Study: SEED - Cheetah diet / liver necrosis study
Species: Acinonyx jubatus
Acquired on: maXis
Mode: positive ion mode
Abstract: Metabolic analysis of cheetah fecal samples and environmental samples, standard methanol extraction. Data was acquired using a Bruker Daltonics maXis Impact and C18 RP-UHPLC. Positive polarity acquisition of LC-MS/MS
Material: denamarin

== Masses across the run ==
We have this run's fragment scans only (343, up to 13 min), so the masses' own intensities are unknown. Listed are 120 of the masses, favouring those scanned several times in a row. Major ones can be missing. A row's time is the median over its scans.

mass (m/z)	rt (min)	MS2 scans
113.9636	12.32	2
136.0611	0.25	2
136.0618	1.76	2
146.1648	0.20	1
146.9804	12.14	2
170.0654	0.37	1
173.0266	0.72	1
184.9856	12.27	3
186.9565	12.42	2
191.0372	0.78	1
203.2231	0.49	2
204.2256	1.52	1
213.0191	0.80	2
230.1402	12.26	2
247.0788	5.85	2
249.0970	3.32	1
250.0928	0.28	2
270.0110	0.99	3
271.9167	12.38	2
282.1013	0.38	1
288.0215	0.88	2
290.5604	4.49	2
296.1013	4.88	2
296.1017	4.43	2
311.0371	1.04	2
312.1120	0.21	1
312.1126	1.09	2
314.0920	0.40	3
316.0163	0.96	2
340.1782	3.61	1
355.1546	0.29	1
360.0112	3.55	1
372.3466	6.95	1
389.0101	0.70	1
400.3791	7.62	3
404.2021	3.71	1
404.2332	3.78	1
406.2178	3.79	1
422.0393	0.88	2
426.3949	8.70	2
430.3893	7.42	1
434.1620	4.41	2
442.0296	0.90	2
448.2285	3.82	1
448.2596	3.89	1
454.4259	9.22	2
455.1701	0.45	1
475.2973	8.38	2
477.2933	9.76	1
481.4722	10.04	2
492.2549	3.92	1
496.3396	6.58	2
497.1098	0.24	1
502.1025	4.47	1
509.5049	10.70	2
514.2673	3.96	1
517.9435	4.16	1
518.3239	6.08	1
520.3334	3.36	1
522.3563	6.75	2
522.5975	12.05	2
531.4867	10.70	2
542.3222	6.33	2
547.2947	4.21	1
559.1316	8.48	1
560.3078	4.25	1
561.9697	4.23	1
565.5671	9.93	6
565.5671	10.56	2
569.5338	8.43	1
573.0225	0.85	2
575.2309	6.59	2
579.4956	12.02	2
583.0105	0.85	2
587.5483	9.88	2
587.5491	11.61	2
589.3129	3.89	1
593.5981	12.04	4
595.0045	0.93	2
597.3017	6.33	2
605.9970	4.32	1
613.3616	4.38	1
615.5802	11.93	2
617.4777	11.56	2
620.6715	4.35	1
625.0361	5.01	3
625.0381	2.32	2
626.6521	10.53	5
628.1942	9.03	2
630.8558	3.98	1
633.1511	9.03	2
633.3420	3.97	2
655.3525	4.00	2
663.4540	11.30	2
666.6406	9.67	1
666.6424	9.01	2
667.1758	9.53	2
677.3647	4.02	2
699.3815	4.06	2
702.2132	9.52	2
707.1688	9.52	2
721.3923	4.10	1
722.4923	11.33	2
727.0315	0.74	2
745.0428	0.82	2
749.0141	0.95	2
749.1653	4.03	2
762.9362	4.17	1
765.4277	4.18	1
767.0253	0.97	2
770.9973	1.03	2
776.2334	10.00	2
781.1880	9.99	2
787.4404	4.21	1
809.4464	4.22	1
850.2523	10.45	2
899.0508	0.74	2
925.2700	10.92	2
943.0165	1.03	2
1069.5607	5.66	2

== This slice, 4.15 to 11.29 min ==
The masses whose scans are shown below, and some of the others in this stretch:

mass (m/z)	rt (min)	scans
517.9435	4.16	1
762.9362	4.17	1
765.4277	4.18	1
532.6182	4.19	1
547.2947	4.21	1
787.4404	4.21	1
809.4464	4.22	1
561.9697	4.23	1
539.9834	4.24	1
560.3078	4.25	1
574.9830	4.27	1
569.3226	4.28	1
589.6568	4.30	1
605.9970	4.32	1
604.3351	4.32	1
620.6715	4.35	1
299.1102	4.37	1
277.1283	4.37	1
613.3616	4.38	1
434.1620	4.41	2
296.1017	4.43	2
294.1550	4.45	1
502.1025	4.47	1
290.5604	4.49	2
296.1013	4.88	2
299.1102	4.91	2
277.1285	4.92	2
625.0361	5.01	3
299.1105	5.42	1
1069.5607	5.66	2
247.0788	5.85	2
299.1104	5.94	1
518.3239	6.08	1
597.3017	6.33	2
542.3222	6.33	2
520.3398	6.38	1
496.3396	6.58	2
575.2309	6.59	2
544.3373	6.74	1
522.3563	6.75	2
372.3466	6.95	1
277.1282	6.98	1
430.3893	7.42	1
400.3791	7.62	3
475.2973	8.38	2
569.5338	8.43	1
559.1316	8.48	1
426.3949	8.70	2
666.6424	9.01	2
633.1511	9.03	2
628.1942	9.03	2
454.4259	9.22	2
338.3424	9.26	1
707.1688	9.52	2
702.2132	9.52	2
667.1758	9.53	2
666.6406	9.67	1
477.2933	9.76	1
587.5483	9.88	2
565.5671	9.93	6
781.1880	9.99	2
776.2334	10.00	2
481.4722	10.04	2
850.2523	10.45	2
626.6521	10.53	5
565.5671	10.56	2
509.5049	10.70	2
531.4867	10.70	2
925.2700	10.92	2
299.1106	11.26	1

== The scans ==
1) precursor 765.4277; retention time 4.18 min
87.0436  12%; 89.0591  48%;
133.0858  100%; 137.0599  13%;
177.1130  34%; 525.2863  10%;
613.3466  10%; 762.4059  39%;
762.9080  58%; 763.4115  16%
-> Small ions: 89.0591 C4H9O2+, 87.0436 C4H7O2+. Often a marker: 89.0591 (polyethylene glycol unit); isomers are possible.

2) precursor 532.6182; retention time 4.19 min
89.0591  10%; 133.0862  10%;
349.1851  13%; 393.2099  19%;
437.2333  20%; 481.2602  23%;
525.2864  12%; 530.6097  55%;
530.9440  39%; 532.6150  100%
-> Small ions: 133.0862 C6H13O3+, 89.0591 C4H9O2+. Often a marker: 133.0862 (polyethylene glycol unit), 89.0591 (polyethylene glycol unit); isomers are possible.

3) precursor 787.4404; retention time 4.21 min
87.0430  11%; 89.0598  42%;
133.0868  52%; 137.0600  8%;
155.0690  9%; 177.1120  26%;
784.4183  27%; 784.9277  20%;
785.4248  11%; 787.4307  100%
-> Small ions: 133.0868 C6H13O3+, 89.0598 C4H9O2+. Often a marker: 133.0868 (polyethylene glycol unit), 89.0598 (polyethylene glycol unit); isomers are possible.

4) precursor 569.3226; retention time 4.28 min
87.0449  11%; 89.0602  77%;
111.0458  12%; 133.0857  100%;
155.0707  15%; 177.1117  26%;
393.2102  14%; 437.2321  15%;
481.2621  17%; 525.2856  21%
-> Small ions: 155.0707 C8H11O3+, 89.0602 C4H9O2+, 87.0449 C4H7O2+. Often a marker: 89.0602 (polyethylene glycol unit); isomers are possible.

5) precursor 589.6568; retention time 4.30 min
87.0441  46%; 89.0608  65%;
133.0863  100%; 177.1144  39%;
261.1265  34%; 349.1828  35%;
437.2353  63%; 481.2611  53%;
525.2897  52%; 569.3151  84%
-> Small ions: 133.0863 C6H13O3+, 87.0441 C4H7O2+. Often a marker: 133.0863 (polyethylene glycol unit); isomers are possible.

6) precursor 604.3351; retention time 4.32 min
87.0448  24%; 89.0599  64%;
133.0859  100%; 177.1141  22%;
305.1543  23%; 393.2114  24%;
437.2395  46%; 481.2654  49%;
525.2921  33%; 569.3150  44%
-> Small ions: 89.0599 C4H9O2+, 87.0448 C4H7O2+. Often a marker: 89.0599 (polyethylene glycol unit); isomers are possible.

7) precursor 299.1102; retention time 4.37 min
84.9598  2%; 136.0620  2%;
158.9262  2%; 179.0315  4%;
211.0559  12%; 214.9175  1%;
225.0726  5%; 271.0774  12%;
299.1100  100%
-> Composition C12H20NaO7+; not identified further. Likely class: Carboxylic acids and derivatives. Another ion of the same compound would help confirm this.
Assigned peaks:
- 299.1100 = C12H20NaO7+ (precursor)
- 271.0774 = C10H16NaO7+
- 225.0726 = C9H14NaO5+
- 179.0315 = C7H8NaO4+

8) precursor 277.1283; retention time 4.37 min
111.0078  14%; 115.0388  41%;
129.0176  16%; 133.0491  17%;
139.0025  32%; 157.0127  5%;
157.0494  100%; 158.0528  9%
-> [M+H]+, C12H20O7, CCOC(=O)CC(O)(CC(=O)OCC)C(=O)OCC, Triethyl citrate [level 2]. Compound class: Organic acids and derivatives > Carboxylic acids and derivatives.
Assigned peaks:
- 157.0494 = C7H9O4+
- 133.0491 = C5H9O4+
- 129.0176 = C5H5O4+
- 115.0388 = C5H7O3+
- 111.0078 = C5H3O3+

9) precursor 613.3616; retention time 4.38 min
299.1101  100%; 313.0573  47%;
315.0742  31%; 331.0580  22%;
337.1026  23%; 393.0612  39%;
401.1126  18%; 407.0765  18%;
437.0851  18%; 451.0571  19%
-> Unknown.

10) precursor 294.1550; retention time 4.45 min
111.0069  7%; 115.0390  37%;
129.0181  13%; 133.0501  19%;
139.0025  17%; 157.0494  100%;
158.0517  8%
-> [M+NH4]+ of C12H20O7, probably Triethyl citrate, CCOC(=O)CC(O)(CC(=O)OCC)C(=O)OCC. Likely class: Carboxylic acids and derivatives.
Assigned peaks:
- 157.0494 = C7H9O4+
- 133.0501 = C5H9O4+
- 129.0181 = C5H5O4+
- 115.0390 = C5H7O3+
- 111.0069 = C5H3O3+
Ranked candidates for C12H20O7 [M+NH4]+:
- Triethyl citrate, CCOC(=O)CC(O)(CC(=O)OCC)C(=O)OCC 84%
- not listed 16%

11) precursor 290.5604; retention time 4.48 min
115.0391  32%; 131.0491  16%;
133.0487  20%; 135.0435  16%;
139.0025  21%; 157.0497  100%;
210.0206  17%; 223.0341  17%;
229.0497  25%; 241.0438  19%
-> Unassigned.

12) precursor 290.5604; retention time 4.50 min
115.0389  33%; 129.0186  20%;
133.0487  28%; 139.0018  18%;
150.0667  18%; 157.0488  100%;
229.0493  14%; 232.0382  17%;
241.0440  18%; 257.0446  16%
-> Unassigned.

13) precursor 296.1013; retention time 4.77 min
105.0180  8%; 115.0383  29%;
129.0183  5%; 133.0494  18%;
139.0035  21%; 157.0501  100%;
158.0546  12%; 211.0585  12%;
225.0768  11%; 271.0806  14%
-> Small ions: 115.0383 C5H7O3+, 105.0180 C3H5O4+.

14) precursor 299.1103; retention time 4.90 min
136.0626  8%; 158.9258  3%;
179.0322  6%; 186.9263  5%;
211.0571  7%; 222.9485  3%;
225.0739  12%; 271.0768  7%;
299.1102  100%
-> Composition C12H20NaO7+; not identified further. Another ion of the same compound would help confirm this.

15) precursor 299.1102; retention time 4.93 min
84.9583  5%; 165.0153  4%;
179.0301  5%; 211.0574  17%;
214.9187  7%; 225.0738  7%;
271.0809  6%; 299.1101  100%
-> [M+Na]+ of C12H20O7, probably Triethyl citrate, CCOC(=O)CC(O)(CC(=O)OCC)C(=O)OCC. Likely class: Carboxylic acids and derivatives. Another ion of the same compound would help confirm this.
Assigned peaks:
- 299.1101 = C12H20NaO7+ (precursor)
- 225.0738 = C9H14NaO5+
- 211.0574 = C8H12NaO5+
- 165.0153 = C6H6NaO4+

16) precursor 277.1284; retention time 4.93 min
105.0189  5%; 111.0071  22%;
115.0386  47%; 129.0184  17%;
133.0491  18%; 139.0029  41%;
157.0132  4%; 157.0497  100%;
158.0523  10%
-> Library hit: Triethyl citrate; C12H20O7; [M+H]+; C(O)(CC(=O)OCC)(CC(=O)OCC)C(=O)OCC. Belongs to Carboxylic acids and derivatives.
Assigned peaks:
- 157.0497 = C7H9O4+
- 133.0491 = C5H9O4+
- 129.0184 = C5H5O4+
- 115.0386 = C5H7O3+
- 111.0071 = C5H3O3+
- 105.0189 = C3H5O4+

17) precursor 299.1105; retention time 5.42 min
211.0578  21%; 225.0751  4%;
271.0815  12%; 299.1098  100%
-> Triethyl citrate, CCOC(=O)CC(O)(CC(=O)OCC)C(=O)OCC or a close isomer (C12H20O7, [M+Na]+). Likely class: Carboxylic acids and derivatives.
Assigned peaks:
- 299.1098 = C12H20NaO7+ (precursor)
- 225.0751 = C11H13O5+
- 211.0578 = C8H12NaO5+
Ranked candidates for C12H20O7 [M+Na]+:
- Triethyl citrate, CCOC(=O)CC(O)(CC(=O)OCC)C(=O)OCC 46%
- not listed 54%

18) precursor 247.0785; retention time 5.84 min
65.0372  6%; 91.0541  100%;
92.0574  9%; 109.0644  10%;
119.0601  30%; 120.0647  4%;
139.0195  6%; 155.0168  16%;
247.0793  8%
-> Tentatively 1-methyl-4-(4-methylphenyl)sulfonylbenzene, Cc1ccc(S(=O)(=O)c2ccc(C)cc2)cc1 (C14H14O2S, [M+H]+). Likely class: Benzene and substituted derivatives.
Assigned peaks:
- 247.0793 = C14H15O2S+ (precursor)
- 155.0168 = C7H7O2S+
- 109.0644 = C7H9O+
- 91.0541 = C7H7+
Ranked candidates for C14H14O2S [M+H]+:
- 1-methyl-4-(4-methylphenyl)sulfonylbenzene, Cc1ccc(S(=O)(=O)c2ccc(C)cc2)cc1 54%
- not listed 46%

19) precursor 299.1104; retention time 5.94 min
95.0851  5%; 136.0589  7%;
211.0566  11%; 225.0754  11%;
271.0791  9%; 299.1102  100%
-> Tentatively Triethyl citrate, CCOC(=O)CC(O)(CC(=O)OCC)C(=O)OCC (C12H20O7, [M+Na]+). Likely class: Carboxylic acids and derivatives.
Assigned peaks:
- 299.1102 = C12H20NaO7+ (precursor)
- 271.0791 = C10H16NaO7+
- 225.0754 = C11H13O5+
- 211.0566 = C8H12NaO5+
- 95.0851 = C7H11+
Ranked candidates for C12H20O7 [M+Na]+:
- Triethyl citrate, CCOC(=O)CC(O)(CC(=O)OCC)C(=O)OCC 68%
- not listed 32%

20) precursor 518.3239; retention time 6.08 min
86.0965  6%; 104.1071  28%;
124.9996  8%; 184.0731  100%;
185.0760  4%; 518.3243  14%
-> lysophosphatidylcholine; LPC 18:3; C26H48NO7P; [M+H]+.
Assigned peaks:
- 518.3243 = C26H49NO7P+ (precursor)
- 184.0731 = C5H15NO4P+
- 124.9996 = C2H6O4P+
- 104.1071 = C5H14NO+
- 86.0965 = C5H12N+

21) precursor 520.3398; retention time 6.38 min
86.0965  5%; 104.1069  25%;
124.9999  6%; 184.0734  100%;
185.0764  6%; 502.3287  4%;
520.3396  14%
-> Lipid: LPC 18:2 (C26H50NO7P, [M+H]+).
Assigned peaks:
- 520.3396 = C26H51NO7P+ (precursor)
- 502.3287 = C26H49NO6P+
- 184.0734 = C5H15NO4P+
- 124.9999 = C2H6O4P+
- 104.1069 = C5H14NO+
- 86.0965 = C5H12N+

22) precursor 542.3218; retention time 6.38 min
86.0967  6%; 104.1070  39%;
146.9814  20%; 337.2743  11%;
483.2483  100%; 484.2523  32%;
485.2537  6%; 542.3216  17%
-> Comes out with scan 21, and the two masses fit one molecule, C26H50NO7P, as [M+H]+ there and [M+Na]+ here. That would make the ion C26H50NNaO7P+.
Assigned peaks:
- 542.3216 = C26H50NNaO7P+ (precursor)
- 483.2483 = C23H41NaO7P+
- 337.2743 = C21H37O3+
- 146.9814 = C2H5NaO4P+
- 104.1070 = C5H14NO+
- 86.0967 = C5H12N+

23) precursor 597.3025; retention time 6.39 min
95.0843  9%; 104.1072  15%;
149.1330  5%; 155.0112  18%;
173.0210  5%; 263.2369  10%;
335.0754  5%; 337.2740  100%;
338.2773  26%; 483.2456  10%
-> Tentatively the lipid LPI 18:2 (C27H49O12P, [M+H]+).
Assigned peaks:
- 337.2740 = C21H37O3+
- 335.0754 = C9H20O11P+
- 263.2369 = C18H31O+
- 173.0210 = C3H10O6P+
- 155.0112 = C3H8O5P+
- 149.1330 = C11H17+

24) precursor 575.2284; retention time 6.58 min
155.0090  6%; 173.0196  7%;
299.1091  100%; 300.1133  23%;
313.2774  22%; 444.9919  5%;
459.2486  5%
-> Best ion formula, uncertain: C24H40NaO14+.
Assigned peaks:
- 299.1091 = C12H20NaO7+

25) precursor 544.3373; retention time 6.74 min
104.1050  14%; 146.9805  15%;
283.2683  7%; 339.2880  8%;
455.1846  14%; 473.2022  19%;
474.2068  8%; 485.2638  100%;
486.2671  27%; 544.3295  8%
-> C26H52NNaO7P+; most likely C26H52NO7P as [M+Na]+. No structure assigned. Likely class: Glycerophospholipids. A better scan would help confirm this.
Assigned peaks:
- 485.2638 = C23H43NaO7P+

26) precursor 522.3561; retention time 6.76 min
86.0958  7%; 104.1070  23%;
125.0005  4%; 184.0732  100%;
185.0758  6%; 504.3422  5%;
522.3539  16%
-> Elutes with scan 25, and the two masses fit one molecule, C26H52NO7P, as [M+Na]+ there and [M+H]+ here. Lipid: LPC 18:1 (C26H52NO7P, [M+H]+).
Assigned peaks:
- 522.3539 = C26H53NO7P+ (precursor)
- 504.3422 = C26H51NO6P+
- 184.0732 = C5H15NO4P+
- 125.0005 = C2H6O4P+
- 104.1070 = C5H14NO+
- 86.0958 = C5H12N+

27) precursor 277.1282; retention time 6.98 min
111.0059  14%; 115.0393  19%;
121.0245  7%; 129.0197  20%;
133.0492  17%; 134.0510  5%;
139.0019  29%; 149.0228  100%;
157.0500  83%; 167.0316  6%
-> Tentatively Triethyl citrate, CCOC(=O)CC(O)(CC(=O)OCC)C(=O)OCC (C12H20O7, [M+H]+). Likely class: Carboxylic acids and derivatives.
Assigned peaks:
- 157.0500 = C7H9O4+
- 149.0228 = C8H5O3+
- 133.0492 = C5H9O4+
- 115.0393 = C5H7O3+
Ranked candidates for C12H20O7 [M+H]+:
- Triethyl citrate, CCOC(=O)CC(O)(CC(=O)OCC)C(=O)OCC 62%
- not listed 38%

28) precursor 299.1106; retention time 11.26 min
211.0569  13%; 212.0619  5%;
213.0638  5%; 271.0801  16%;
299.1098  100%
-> Tentatively Triethyl citrate, CCOC(=O)CC(O)(CC(=O)OCC)C(=O)OCC (C12H20O7, [M+Na]+). Likely class: Carboxylic acids and derivatives.
Assigned peaks:
- 299.1098 = C12H20NaO7+ (precursor)
- 271.0801 = C10H16NaO7+
- 211.0569 = C8H12NaO5+
Ranked candidates for C12H20O7 [M+Na]+:
- Triethyl citrate, CCOC(=O)CC(O)(CC(=O)OCC)C(=O)OCC 58%
- CCCCOC(=O)CC(O)(CC(=O)OCC)C(=O)O (in silico) 3%
- not listed 39%

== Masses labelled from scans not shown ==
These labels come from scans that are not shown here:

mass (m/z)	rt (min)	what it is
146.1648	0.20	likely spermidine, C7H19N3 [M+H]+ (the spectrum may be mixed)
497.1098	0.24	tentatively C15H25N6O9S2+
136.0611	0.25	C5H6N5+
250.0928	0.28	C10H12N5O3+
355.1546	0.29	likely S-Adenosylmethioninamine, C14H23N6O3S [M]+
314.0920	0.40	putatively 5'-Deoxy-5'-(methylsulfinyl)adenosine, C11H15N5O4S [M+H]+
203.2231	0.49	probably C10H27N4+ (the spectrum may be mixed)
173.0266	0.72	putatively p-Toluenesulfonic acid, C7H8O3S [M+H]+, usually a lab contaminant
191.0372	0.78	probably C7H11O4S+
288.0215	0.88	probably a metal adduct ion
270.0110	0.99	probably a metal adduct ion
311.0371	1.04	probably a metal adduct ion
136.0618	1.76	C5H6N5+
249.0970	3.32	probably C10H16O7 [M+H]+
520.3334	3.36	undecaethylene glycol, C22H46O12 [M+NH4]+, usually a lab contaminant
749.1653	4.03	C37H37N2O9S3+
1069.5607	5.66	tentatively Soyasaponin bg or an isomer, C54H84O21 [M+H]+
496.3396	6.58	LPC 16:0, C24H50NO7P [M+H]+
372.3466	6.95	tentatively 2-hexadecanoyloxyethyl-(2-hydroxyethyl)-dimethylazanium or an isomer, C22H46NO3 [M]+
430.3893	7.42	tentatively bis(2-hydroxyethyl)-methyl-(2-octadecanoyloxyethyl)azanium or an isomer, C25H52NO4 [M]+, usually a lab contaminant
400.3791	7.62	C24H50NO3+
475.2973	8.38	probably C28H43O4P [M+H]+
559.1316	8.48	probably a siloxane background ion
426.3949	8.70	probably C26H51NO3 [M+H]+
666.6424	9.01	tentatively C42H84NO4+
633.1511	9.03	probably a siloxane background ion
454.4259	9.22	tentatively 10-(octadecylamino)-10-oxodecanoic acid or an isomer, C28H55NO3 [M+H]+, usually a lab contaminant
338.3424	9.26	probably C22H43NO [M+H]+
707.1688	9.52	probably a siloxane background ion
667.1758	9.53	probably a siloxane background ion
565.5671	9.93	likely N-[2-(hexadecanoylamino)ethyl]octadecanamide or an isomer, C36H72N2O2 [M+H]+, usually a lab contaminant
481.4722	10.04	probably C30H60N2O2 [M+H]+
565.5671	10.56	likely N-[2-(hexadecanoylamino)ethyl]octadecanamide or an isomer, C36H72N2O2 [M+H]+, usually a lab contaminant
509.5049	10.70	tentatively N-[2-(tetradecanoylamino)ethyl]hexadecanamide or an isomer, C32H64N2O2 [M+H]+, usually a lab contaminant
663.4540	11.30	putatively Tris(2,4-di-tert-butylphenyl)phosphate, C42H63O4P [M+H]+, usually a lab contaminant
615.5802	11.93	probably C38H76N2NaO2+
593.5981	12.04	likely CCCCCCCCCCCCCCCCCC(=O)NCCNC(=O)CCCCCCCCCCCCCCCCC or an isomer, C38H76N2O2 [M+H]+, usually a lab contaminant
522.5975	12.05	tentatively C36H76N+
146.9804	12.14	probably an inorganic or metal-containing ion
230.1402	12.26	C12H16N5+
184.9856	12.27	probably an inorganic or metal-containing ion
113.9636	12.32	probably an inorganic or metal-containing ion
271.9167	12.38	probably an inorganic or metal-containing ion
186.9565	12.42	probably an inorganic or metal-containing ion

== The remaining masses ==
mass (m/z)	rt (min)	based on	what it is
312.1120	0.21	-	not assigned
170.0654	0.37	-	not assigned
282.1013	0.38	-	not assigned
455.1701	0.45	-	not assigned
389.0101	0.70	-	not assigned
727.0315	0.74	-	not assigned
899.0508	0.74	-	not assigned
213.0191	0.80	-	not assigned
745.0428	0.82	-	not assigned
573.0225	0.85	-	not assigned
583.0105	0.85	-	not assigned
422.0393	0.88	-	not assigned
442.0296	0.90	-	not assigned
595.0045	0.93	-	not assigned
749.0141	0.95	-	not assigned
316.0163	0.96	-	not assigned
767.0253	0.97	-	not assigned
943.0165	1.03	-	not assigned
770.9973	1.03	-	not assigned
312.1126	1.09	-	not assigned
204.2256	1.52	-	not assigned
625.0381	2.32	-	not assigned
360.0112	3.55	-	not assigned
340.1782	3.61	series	probably an ethoxylated polymer, in a series with steps of C2H4O
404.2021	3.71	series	probably an ethoxylated polymer, in a series with steps of C2H4O
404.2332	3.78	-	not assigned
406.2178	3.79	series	probably an ethoxylated polymer, in a series with steps of C2H4O
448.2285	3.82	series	probably an ethoxylated polymer, in a series with steps of C2H4O
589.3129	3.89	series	probably an ethoxylated polymer, in a series with steps of C2H4O
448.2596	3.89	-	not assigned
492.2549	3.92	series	probably an ethoxylated polymer, in a series with steps of C2H4O
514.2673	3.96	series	probably an ethoxylated polymer, in a series with steps of C2H4O
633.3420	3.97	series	probably an ethoxylated polymer, in a series with steps of C2H4O
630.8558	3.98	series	probably an ethoxylated polymer, in a series with steps of C2H4O
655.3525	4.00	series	probably an ethoxylated polymer, in a series with steps of C2H4O
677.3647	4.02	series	probably an ethoxylated polymer, in a series with steps of C2H4O
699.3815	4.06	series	probably an ethoxylated polymer, in a series with steps of C2H4O
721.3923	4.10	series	probably an ethoxylated polymer, in a series with steps of C2H4O
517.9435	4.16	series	probably an ethoxylated polymer, in a series with steps of C2H4O
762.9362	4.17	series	probably an ethoxylated polymer, in a series with steps of C2H4O
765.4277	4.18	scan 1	not assigned
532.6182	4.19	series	probably an ethoxylated polymer, in a series with steps of C2H4O
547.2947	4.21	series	probably an ethoxylated polymer, in a series with steps of C2H4O
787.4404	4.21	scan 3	not assigned
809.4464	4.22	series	probably an ethoxylated polymer, in a series with steps of C2H4O
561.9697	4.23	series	probably an ethoxylated polymer, in a series with steps of C2H4O
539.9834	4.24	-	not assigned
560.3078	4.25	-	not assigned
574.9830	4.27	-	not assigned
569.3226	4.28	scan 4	not assigned
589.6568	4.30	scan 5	not assigned
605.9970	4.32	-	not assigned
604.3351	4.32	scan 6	not assigned
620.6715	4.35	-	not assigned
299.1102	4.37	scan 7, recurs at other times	probably C12H20NaO7+ (perhaps background, or a peak's tail)
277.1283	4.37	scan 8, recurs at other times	putatively Triethyl citrate, C12H20O7 [M+H]+, usually a lab contaminant (perhaps background, or a peak's tail)
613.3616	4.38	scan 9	not assigned
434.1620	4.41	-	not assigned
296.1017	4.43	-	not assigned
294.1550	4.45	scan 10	likely Triethyl citrate, C12H20O7 [M+NH4]+, usually a lab contaminant
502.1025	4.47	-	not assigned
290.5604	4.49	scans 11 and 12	not assigned
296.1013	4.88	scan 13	not assigned
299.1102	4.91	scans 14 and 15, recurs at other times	likely Triethyl citrate, C12H20O7 [M+Na]+, usually a lab contaminant (perhaps background, or a peak's tail)
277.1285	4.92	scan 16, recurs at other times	putatively Triethyl citrate, C12H20O7 [M+H]+, usually a lab contaminant (perhaps background, or a peak's tail)
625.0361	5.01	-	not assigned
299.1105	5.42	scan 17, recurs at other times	Triethyl citrate or an isomer, C12H20O7 [M+Na]+, usually a lab contaminant (perhaps background, or a peak's tail)
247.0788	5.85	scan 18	tentatively 1-methyl-4-(4-methylphenyl)sulfonylbenzene, C14H14O2S [M+H]+, usually a lab contaminant
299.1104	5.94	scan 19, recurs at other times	tentatively Triethyl citrate, C12H20O7 [M+Na]+, usually a lab contaminant (perhaps background, or a peak's tail)
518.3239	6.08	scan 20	LPC 18:3, C26H48NO7P [M+H]+
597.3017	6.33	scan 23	tentatively LPI 18:2, C27H49O12P [M+H]+
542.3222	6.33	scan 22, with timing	probably [M+Na]+ of the molecule that gives 520.3398 (LPC 18:2)
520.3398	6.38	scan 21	LPC 18:2, C26H50NO7P [M+H]+
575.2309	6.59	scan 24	tentatively C24H40NaO14+
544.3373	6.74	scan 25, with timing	probably [M+Na]+ of the molecule that gives 522.3563 (LPC 18:1)
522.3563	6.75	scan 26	LPC 18:1, C26H52NO7P [M+H]+
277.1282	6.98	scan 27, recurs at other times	tentatively Triethyl citrate, C12H20O7 [M+H]+, usually a lab contaminant (perhaps background, or a peak's tail)
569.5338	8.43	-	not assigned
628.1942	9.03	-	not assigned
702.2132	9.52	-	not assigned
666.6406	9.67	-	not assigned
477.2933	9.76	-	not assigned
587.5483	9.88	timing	probably [M+Na]+ of the molecule that gives 565.5671 (likely N-[2-(hexadecanoylamino)ethyl]octadecanamide or an isomer), usually a lab contaminant
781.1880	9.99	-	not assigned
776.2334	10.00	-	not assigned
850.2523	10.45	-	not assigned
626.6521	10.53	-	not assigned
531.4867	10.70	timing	probably [M+Na]+ of the molecule that gives 509.5049 (C32H64N2O2), usually a lab contaminant
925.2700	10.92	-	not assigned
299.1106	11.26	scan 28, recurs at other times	tentatively Triethyl citrate, C12H20O7 [M+Na]+, usually a lab contaminant (perhaps background, or a peak's tail)
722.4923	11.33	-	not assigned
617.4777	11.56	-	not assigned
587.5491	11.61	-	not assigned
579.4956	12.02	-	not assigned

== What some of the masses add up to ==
- At 6.38 min, 2 masses probably come from one molecule, LPC 18:2 (C26H50NO7P): 520.3398 [M+H]+ and 542.3222 [M+Na]+.
- At 6.75 min, 2 masses probably come from one molecule, LPC 18:1 (C26H52NO7P): 522.3563 [M+H]+ and 544.3373 [M+Na]+.
- At 9.93 min, 2 masses probably come from one molecule, likely N-[2-(hexadecanoylamino)ethyl]octadecanamide or an isomer (C36H72N2O2), usually a lab contaminant: 565.5671 [M+H]+ and 587.5483 [M+Na]+.
- At 10.70 min, 2 masses probably come from one molecule, tentatively N-[2-(tetradecanoylamino)ethyl]hexadecanamide or an isomer (C32H64N2O2), usually a lab contaminant: 509.5049 [M+H]+ and 531.4867 [M+Na]+.